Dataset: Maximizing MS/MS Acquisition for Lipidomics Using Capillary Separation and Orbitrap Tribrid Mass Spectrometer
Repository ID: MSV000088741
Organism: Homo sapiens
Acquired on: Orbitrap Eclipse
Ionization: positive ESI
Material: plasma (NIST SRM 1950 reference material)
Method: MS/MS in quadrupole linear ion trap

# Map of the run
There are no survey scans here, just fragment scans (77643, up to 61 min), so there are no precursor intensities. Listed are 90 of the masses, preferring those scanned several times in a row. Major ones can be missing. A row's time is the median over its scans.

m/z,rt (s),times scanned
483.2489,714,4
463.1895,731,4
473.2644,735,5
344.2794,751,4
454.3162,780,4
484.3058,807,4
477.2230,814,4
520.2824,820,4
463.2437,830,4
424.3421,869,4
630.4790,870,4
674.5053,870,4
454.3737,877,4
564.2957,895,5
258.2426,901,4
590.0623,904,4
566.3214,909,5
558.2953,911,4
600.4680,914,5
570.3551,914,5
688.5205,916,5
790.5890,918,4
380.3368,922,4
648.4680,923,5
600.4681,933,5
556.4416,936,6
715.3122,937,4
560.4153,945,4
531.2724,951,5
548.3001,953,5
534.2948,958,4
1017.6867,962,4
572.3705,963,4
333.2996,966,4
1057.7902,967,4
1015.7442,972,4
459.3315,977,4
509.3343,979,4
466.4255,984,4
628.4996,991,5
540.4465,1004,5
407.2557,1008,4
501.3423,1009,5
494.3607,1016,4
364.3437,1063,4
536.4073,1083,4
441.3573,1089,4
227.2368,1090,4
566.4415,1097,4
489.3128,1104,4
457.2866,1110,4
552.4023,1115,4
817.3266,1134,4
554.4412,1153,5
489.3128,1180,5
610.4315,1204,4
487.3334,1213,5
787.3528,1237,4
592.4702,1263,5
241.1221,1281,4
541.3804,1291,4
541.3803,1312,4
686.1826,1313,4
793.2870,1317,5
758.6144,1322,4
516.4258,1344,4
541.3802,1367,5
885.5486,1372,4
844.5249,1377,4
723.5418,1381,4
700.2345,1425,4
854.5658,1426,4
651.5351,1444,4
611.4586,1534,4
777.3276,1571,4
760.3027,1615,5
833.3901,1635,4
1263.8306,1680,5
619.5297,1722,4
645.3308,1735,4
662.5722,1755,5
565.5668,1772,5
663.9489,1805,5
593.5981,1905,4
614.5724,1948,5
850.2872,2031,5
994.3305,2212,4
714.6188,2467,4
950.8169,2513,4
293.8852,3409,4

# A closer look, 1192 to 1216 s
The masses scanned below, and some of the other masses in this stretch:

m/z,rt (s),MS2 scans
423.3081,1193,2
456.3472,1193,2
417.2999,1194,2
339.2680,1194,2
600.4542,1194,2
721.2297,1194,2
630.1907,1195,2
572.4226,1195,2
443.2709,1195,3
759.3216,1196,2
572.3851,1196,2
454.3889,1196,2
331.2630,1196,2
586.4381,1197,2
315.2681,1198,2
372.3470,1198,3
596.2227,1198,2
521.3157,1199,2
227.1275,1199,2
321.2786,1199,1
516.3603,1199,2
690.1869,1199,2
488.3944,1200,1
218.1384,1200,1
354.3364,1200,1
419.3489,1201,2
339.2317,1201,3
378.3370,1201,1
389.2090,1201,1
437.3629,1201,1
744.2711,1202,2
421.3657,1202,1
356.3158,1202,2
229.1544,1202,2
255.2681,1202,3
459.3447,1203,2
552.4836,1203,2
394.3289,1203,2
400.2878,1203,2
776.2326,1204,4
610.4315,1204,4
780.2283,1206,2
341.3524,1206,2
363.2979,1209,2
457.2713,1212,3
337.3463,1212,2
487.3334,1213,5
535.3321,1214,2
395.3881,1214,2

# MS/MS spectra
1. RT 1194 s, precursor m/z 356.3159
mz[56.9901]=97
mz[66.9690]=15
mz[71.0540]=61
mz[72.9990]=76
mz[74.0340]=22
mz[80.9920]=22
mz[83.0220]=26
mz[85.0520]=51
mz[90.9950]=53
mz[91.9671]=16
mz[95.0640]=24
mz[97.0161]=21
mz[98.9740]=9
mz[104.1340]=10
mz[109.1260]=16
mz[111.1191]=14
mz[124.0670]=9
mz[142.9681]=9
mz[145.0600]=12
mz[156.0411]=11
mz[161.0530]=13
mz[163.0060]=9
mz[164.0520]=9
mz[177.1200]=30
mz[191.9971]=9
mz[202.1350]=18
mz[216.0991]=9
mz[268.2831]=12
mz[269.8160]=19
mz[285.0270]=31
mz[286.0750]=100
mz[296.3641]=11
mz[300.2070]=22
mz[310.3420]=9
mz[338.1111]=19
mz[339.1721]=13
Tentative composition C21H42NO3+. Much of the strong signal is not assigned to this ion.

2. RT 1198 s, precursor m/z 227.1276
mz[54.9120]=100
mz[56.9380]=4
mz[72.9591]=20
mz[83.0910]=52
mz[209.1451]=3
The ion is C12H19O4+. A better scan would help confirm this. Much of the strong signal is not assigned to this ion.

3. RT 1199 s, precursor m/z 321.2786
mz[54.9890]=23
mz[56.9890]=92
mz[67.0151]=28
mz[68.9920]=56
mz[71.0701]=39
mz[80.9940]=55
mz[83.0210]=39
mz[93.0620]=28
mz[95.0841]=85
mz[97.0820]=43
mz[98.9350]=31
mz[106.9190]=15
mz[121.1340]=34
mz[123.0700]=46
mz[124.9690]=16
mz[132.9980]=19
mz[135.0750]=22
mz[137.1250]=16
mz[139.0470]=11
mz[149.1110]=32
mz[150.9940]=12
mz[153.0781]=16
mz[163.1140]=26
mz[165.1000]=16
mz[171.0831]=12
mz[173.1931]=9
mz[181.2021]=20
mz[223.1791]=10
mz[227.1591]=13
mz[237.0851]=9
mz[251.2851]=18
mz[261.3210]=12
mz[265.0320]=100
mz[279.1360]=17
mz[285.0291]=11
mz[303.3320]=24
Tentative composition C21H37O2+. Much of the strong signal is not assigned to this ion.

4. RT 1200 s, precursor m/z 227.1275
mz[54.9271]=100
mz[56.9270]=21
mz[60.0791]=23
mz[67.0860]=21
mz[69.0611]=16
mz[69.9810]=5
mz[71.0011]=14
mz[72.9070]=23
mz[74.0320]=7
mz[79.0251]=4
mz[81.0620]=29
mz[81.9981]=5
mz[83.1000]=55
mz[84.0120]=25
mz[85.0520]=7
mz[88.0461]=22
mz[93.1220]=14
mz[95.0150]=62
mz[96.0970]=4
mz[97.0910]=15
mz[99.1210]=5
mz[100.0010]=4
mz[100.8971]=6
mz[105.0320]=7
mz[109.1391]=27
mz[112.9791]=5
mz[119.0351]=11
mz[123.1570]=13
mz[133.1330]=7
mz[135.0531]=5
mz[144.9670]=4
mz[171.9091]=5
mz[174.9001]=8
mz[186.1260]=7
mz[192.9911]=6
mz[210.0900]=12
The ion is C12H19O4+. A better scan would help confirm this. Much of the strong signal is not assigned to this ion.

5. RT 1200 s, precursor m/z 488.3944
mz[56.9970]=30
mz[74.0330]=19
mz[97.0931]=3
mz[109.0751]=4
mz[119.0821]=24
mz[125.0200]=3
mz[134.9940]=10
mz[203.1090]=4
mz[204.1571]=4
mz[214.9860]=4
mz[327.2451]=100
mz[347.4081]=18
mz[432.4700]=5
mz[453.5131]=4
Tentative composition C27H54NO6+. Much of the strong signal is not assigned to this ion.

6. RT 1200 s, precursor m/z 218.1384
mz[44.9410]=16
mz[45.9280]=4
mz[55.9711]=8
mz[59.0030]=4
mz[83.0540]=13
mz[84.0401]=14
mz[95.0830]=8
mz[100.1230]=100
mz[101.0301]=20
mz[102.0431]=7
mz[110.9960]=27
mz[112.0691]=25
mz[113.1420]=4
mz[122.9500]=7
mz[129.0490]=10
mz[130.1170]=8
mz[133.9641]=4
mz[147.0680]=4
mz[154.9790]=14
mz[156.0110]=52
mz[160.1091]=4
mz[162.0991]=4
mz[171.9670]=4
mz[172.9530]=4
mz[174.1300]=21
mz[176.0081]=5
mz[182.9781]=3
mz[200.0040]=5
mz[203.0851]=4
Tentative composition C10H20NO4+. Much of the strong signal is not assigned to this ion.

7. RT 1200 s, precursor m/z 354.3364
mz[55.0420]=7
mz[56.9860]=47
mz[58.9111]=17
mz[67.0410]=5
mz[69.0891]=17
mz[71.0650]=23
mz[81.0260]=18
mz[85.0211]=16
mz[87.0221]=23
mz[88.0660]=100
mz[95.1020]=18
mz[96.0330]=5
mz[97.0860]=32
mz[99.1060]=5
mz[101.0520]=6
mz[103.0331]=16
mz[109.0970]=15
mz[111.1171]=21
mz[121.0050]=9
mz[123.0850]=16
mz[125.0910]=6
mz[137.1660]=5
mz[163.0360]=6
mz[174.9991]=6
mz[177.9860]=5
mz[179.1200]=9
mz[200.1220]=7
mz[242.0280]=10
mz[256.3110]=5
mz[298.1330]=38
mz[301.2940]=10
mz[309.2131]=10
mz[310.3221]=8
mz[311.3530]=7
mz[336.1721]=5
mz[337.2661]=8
Tentative composition C22H44NO2+.

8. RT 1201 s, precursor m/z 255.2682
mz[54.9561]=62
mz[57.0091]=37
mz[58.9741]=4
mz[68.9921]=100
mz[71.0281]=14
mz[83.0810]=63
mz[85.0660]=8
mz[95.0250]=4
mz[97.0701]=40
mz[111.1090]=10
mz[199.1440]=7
The ion is C17H35O+. A better scan would help confirm this. Much of the strong signal is not assigned to this ion.

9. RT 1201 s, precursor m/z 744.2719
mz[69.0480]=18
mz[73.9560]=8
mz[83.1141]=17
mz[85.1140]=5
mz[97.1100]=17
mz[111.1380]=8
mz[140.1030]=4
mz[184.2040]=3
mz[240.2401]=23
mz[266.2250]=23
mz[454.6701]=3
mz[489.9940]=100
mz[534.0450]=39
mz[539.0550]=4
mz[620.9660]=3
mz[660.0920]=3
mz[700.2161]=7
Tentative composition C33H46NO18+. A better scan would help confirm this. Much of the strong signal is not assigned to this ion.

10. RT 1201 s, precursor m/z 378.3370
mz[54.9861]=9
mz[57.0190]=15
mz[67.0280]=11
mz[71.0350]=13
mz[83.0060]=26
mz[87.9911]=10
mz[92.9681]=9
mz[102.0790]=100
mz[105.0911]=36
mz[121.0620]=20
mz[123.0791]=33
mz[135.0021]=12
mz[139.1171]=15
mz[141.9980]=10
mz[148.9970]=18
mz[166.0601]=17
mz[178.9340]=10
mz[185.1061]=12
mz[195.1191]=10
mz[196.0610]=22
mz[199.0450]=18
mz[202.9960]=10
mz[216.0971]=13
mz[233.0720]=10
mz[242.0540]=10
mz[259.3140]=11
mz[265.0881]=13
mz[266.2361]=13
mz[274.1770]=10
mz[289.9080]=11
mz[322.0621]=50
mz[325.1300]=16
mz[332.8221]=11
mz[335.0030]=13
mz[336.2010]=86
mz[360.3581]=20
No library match. Formula: undetermined.

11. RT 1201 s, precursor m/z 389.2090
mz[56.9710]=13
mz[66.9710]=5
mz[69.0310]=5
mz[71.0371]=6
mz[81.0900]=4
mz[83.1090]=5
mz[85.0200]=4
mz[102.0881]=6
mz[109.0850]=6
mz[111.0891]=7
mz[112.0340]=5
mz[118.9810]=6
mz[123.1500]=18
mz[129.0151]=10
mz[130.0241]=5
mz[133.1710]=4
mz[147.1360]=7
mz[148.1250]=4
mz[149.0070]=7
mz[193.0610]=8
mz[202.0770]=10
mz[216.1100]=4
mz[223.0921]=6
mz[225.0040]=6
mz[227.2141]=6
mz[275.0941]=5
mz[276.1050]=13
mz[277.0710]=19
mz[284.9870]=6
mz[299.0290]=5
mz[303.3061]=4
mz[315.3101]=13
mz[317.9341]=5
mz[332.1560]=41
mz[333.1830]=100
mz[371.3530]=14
Tentative composition C24H30NaO3+. Another ion of the same compound would help confirm this.

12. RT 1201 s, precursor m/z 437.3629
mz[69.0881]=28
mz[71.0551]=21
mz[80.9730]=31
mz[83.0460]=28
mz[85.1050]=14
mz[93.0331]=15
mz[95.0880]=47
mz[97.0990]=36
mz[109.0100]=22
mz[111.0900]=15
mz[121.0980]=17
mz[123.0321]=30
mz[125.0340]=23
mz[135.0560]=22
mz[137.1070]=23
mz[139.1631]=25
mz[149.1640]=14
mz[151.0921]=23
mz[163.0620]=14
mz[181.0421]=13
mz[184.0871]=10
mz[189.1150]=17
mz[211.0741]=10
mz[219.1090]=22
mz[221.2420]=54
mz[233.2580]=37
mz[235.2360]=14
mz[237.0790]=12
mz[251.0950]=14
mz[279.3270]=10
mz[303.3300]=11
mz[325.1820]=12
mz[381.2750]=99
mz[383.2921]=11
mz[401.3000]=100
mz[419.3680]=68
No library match. Formula: undetermined.

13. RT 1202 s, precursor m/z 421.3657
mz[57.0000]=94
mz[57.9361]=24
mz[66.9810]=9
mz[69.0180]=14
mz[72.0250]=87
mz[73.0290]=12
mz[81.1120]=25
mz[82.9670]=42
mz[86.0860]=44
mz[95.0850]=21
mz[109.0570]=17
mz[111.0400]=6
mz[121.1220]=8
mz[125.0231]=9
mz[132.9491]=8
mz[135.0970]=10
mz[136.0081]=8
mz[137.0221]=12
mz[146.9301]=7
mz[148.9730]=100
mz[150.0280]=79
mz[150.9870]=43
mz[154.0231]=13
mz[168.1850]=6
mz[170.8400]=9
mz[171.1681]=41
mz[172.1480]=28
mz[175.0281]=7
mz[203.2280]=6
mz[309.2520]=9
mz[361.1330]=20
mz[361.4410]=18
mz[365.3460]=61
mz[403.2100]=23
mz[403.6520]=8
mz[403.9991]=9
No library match. Formula: undetermined.

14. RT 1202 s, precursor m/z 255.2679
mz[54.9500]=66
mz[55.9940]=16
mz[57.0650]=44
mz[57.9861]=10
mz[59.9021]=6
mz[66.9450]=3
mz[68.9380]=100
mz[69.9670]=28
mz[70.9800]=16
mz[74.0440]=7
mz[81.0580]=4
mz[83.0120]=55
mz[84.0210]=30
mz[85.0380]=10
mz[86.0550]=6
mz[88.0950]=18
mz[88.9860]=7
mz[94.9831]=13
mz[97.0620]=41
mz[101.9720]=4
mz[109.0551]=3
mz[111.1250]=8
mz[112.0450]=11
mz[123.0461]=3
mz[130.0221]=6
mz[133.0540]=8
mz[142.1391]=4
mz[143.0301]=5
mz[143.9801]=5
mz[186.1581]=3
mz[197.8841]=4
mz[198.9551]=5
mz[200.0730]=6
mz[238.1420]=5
The ion is C17H35O+. A better scan would help confirm this. Much of the strong signal is not assigned to this ion.

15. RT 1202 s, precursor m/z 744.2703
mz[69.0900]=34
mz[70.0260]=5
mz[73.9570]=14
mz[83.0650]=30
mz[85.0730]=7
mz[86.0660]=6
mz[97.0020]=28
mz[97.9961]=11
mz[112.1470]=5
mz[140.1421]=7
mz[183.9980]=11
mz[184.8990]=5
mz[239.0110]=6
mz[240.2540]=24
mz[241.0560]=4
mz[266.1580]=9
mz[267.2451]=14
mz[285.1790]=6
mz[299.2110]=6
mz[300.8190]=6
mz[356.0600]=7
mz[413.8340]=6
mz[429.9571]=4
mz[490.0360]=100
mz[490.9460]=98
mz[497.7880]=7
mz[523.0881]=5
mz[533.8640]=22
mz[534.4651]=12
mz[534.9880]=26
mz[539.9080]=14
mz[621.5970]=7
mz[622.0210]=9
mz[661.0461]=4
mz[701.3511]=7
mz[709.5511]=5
Tentative composition C33H46NO18+. A better scan would help confirm this. Much of the strong signal is not assigned to this ion.

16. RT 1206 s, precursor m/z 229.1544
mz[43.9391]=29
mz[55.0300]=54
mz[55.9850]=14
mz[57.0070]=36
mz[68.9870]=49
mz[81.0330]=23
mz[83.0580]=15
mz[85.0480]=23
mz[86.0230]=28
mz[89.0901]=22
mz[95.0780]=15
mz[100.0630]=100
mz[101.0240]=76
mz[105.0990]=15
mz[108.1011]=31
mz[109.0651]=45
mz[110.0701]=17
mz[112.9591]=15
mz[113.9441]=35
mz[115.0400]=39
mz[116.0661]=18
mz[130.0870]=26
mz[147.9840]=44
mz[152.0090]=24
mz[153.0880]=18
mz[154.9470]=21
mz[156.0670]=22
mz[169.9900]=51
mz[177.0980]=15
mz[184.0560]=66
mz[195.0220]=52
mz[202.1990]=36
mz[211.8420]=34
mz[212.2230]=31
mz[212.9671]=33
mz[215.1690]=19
Tentative composition C11H21N2O3+. A better scan would help confirm this. Much of the strong signal is not assigned to this ion.

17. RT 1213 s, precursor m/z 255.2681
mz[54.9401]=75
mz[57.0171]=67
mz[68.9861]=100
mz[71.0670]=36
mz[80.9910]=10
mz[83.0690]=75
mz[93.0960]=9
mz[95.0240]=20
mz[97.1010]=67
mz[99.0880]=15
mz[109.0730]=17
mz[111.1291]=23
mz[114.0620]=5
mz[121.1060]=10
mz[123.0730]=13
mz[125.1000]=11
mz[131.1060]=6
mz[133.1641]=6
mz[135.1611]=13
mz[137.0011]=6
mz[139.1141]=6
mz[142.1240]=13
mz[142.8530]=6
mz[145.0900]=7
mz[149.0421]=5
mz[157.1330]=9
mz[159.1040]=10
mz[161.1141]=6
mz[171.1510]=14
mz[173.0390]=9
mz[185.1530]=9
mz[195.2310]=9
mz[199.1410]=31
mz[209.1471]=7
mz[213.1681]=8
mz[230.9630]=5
The ion is C17H35O+. A better scan would help confirm this. Much of the strong signal is not assigned to this ion.

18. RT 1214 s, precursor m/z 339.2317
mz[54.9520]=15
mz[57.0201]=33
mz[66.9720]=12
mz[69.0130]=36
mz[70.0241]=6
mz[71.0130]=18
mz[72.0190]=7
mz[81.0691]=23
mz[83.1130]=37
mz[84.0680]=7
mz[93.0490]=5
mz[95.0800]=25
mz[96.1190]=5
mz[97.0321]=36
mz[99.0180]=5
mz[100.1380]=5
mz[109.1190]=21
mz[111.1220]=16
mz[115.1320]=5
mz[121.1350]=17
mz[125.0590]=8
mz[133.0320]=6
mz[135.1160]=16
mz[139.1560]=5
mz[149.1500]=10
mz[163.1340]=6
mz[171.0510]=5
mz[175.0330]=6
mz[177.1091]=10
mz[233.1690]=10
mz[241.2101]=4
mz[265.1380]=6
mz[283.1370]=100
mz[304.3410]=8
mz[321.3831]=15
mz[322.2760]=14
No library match. Formula: undetermined.

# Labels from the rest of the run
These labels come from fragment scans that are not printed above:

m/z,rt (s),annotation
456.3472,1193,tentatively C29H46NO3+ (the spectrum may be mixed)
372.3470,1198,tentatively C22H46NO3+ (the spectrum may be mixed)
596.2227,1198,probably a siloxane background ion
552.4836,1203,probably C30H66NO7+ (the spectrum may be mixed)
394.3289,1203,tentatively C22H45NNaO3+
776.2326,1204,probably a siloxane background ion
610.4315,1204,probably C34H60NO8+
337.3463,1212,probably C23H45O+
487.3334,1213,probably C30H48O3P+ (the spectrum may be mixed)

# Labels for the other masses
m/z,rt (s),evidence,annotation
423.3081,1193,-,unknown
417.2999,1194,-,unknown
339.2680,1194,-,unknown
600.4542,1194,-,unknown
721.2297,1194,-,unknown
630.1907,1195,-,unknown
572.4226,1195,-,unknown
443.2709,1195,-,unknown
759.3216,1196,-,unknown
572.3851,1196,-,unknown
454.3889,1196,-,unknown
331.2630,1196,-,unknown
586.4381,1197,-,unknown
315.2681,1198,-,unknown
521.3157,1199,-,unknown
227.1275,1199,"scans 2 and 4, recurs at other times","probably C12H19O4+ (the spectrum may be mixed) (perhaps background, or a peak's tail)"
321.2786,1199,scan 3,tentatively C21H37O2+ (the spectrum may be mixed)
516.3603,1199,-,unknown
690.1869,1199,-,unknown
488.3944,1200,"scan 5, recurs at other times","tentatively C27H54NO6+ (the spectrum may be mixed) (perhaps background, or a peak's tail)"
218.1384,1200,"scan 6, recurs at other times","tentatively C10H20NO4+ (the spectrum may be mixed) (perhaps background, or a peak's tail)"
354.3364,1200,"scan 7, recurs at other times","tentatively C22H44NO2+ (perhaps background, or a peak's tail)"
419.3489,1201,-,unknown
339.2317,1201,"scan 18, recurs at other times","unknown (perhaps background, or a peak's tail)"
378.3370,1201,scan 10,unknown
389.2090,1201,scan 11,tentatively C24H30NaO3+
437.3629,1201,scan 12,unknown
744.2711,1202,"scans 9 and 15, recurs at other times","tentatively C33H46NO18+ (the spectrum may be mixed) (perhaps background, or a peak's tail)"
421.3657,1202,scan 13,unknown
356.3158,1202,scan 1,tentatively C21H42NO3+ (the spectrum may be mixed)
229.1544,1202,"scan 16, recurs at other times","tentatively C11H21N2O3+ (the spectrum may be mixed) (perhaps background, or a peak's tail)"
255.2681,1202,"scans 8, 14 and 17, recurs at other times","probably C17H35O+ (the spectrum may be mixed) (perhaps background, or a peak's tail)"
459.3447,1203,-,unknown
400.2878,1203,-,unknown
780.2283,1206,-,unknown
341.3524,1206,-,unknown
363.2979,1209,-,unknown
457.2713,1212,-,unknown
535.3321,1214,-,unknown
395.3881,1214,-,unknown